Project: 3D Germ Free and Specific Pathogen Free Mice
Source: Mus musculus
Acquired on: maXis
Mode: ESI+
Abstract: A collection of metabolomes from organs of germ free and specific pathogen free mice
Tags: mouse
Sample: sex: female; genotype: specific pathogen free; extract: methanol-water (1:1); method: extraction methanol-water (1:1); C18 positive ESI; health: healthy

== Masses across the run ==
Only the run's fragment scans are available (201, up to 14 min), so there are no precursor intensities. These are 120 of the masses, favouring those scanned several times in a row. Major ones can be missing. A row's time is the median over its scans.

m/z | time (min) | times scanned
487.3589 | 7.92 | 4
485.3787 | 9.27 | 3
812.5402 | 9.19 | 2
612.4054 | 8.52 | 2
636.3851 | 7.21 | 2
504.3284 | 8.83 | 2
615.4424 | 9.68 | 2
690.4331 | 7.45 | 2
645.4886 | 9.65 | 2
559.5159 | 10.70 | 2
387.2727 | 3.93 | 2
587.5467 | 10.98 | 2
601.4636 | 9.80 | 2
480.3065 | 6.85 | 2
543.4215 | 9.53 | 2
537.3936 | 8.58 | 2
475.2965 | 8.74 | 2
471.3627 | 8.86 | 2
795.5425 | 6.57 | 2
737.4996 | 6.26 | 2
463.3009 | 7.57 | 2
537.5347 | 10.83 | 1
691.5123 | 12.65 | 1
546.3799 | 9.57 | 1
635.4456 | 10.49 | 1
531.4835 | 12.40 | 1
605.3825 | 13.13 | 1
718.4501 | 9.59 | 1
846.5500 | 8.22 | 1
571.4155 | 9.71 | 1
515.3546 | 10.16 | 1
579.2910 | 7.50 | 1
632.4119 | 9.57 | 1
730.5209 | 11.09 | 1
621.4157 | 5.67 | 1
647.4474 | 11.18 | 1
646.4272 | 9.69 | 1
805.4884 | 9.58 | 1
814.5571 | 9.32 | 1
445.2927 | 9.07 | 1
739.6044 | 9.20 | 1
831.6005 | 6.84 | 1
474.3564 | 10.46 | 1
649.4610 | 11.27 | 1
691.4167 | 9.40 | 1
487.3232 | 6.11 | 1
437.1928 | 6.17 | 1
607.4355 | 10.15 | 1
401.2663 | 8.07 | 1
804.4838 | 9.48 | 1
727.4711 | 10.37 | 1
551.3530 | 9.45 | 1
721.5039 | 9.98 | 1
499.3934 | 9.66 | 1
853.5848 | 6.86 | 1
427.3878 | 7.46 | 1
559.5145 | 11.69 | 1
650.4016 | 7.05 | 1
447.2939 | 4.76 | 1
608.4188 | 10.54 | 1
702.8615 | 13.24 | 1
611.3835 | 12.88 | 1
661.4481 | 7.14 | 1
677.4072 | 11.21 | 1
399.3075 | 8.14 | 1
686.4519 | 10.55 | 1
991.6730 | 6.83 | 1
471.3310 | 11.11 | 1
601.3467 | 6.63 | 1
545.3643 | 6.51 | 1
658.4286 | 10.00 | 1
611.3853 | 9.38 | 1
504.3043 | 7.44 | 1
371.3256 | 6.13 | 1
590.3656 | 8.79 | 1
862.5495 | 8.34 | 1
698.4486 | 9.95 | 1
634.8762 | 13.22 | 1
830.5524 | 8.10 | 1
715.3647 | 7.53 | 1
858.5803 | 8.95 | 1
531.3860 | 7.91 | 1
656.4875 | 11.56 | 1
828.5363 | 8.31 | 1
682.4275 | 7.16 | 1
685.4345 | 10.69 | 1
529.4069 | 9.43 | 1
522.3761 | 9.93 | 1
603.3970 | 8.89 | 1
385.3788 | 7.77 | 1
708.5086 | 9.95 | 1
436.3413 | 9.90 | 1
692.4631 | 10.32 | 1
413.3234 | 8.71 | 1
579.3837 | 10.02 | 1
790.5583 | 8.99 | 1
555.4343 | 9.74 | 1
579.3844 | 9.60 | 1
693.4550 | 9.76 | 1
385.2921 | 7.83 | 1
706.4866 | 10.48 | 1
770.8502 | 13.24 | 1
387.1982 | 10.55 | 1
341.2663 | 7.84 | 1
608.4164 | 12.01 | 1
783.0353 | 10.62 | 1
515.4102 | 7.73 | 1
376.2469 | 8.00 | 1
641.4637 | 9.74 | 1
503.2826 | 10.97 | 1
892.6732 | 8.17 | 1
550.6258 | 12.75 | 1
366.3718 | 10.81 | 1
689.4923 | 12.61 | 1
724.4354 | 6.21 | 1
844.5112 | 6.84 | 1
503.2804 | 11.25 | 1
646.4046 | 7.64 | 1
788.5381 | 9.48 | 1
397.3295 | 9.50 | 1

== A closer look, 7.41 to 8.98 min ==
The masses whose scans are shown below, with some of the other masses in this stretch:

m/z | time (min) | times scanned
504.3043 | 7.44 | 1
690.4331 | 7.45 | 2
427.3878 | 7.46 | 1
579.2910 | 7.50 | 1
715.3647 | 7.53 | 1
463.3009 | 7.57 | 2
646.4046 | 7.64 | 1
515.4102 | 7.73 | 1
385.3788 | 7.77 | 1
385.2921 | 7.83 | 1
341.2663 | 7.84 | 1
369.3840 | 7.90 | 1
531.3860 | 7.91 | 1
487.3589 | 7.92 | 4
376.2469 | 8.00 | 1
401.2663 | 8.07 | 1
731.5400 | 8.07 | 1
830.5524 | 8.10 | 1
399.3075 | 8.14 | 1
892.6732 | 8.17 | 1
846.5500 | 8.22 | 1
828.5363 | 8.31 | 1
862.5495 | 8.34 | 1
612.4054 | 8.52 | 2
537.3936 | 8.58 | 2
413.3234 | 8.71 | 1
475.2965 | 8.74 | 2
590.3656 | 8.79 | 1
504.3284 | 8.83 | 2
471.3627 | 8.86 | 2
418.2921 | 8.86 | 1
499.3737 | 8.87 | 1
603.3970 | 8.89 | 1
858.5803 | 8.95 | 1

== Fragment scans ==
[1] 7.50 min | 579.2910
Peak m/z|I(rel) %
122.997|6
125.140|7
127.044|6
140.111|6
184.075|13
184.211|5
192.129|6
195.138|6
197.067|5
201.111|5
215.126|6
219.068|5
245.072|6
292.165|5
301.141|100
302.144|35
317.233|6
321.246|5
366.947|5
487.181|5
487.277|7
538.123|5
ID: Best ion formula, uncertain: C32H44NaO8+.
Peak assignments: 317.233 C17H33O5+; 301.141 C16H22NaO4+; 215.126 C9H20NaO4+; 201.111 C10H17O4+; 195.138 C12H19O2+

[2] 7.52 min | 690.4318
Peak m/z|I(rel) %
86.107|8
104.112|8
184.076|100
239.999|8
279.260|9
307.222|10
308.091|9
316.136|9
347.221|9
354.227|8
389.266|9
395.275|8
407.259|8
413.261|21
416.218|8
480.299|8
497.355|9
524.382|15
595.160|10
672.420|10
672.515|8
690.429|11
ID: Losses from the precursor: H2O to 672.420. Ranked ion formulas (unconfirmed): C37H60N3O9+, score 0.30. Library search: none.

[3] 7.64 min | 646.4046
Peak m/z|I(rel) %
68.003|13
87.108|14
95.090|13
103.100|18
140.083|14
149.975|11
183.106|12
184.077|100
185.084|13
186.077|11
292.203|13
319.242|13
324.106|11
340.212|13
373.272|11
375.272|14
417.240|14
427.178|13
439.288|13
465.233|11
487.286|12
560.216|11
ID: Best ion formula, uncertain: C33H61NO9P+. A better scan would help confirm this.

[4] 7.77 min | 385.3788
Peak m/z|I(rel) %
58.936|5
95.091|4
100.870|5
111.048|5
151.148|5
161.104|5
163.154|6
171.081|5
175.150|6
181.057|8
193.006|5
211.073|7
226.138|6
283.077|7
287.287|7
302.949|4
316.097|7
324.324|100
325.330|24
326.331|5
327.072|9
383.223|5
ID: Best ion formula, uncertain: C23H49N2O2+. A better scan would help confirm this.
Chance of each structure for C23H48N2O2 [M+H]+: N,N-dimethyl-3-(octadecanoylamino)propan-1-amine oxide, CCCCCCCCCCCCCCCCCC(=O)NCCC[N+](C)(C)[O-], p=0.13; not listed, p=0.87
Peak assignments: 324.324 C21H42NO+ loss of C2H7NO; 151.148 C11H19+

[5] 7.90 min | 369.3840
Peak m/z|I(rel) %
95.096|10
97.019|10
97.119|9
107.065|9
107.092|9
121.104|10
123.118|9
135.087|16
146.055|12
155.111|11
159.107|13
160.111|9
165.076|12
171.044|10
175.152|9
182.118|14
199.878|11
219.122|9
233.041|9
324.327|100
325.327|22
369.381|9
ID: Best ion formula, uncertain: C23H49N2O+.

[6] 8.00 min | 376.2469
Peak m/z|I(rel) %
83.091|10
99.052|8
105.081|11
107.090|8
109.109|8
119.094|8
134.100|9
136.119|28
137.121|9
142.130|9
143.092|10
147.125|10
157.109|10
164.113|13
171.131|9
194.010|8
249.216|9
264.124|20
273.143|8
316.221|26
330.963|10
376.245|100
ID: Fragments with one fitting formula: 147.125 C5H15N4O+, 143.092 C5H11N4O+. Formula: undetermined. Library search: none.

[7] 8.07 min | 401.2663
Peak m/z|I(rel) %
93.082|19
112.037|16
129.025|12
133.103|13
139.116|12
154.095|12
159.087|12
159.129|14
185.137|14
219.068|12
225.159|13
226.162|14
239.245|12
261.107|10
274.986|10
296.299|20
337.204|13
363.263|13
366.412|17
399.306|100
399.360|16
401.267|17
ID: Best ion formula, uncertain: C23H38NaO4+. This ion alone may not settle the call. Much of the strong signal is not assigned to this ion.

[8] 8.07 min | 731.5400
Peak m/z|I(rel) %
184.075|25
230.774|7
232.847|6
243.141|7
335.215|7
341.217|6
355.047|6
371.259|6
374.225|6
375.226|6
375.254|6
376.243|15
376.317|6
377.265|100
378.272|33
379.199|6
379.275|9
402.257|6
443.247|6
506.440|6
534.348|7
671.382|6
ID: Best ion formula, uncertain: C42H76NaO8+. A better scan would help confirm this.
Peak assignments: 377.265 C21H38NaO4+; 375.254 C23H35O4+; 371.259 C24H35O3+; 341.217 C15H33O8+

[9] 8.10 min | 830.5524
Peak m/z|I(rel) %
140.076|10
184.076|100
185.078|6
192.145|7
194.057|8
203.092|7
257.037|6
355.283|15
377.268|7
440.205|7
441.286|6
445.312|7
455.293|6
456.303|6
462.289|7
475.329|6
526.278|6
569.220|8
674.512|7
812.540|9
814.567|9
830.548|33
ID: Best ion formula, uncertain: C44H81NO11P+. A better scan would help confirm this.
Peak assignments: 830.548 precursor; 812.540 C44H79NO10P+ loss of H2O; 674.512 C37H73NO7P+ loss of C7H8O4; 526.278 C23H45NO10P+; 445.312 C31H41O2+; 441.286 C24H41O7+; 377.268 C23H37O4+; 355.283 C21H39O4+; 203.092 C9H15O5+; 194.057 C6H13NO4P+; 184.076 C12H10NO+

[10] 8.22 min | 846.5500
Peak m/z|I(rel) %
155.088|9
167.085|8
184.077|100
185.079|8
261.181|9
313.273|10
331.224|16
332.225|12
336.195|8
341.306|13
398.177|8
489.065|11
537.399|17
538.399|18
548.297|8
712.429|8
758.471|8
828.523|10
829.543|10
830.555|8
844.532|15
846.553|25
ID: Best ion formula, uncertain: C44H81NO12P+.

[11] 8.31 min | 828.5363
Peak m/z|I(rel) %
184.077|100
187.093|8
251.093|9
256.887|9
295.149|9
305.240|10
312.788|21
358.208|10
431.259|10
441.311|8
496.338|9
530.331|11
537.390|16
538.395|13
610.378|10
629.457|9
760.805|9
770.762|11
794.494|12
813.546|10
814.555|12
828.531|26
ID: Best ion formula, uncertain: C44H79NO11P+.

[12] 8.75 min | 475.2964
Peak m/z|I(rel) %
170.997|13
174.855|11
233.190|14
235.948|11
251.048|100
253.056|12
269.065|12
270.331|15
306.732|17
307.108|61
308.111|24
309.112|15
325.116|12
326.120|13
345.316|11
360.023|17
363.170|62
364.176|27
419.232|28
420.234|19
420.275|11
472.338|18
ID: Ion C28H44O4P+, likely [M+H]+ of C28H43O4P; structure open.

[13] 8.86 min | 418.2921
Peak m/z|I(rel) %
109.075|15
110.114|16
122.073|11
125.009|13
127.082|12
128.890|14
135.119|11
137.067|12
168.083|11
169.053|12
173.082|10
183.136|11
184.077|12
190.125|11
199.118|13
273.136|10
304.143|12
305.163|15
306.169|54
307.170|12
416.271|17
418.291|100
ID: Fragments with one fitting formula: 109.075 C6H9N2+. Formula: undetermined. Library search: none.

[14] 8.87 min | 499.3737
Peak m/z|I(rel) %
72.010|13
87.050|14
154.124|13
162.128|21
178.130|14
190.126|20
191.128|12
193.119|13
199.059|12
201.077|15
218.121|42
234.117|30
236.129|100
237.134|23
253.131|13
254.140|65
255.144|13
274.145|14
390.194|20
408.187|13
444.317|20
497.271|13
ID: The ion is C27H51N2O6+. This ion alone may not settle the call.

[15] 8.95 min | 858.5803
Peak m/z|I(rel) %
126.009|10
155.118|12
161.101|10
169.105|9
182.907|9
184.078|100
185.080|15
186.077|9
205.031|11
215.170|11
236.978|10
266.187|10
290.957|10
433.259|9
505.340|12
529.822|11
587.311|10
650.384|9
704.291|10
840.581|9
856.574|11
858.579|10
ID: Best ion formula, uncertain: C46H85NO11P+. A better scan would help confirm this. Much of the strong signal is not assigned to this ion.

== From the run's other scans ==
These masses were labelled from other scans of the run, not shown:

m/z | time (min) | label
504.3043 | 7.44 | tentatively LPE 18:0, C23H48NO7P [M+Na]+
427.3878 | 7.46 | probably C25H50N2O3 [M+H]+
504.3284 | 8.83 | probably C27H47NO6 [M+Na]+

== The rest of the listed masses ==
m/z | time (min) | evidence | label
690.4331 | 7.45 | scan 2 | unlabelled
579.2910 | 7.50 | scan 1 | tentatively C32H44NaO8+
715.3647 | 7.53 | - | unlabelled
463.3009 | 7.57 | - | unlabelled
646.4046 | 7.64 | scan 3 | tentatively C33H61NO9P+
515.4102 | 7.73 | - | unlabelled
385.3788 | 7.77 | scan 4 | tentatively C23H49N2O2+
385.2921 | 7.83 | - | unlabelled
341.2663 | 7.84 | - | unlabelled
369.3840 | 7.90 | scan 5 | tentatively C23H49N2O+
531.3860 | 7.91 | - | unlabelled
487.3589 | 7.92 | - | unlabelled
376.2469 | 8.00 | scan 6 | unlabelled
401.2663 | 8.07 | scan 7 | tentatively C23H38NaO4+ (the spectrum may be mixed)
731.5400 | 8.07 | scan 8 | tentatively C42H76NaO8+
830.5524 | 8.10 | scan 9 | tentatively C44H81NO11P+
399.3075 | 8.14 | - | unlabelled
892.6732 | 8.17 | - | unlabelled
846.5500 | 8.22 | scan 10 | tentatively C44H81NO12P+
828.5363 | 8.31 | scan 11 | tentatively C44H79NO11P+
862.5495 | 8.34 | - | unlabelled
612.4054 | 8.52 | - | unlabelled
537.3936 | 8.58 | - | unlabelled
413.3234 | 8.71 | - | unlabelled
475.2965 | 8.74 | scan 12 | probably C28H43O4P [M+H]+
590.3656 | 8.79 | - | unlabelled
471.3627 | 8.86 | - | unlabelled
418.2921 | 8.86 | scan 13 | unlabelled
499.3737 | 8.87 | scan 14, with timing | probably [M+NH4]+ of the molecule that gives 504.3284 (C27H47NO6)
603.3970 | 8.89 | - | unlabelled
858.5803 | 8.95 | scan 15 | tentatively C46H85NO11P+ (the spectrum may be mixed)

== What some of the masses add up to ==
- At 8.83 min, 2 masses probably come from one molecule, C27H47NO6: 504.3284 [M+Na]+ and 499.3737 [M+NH4]+.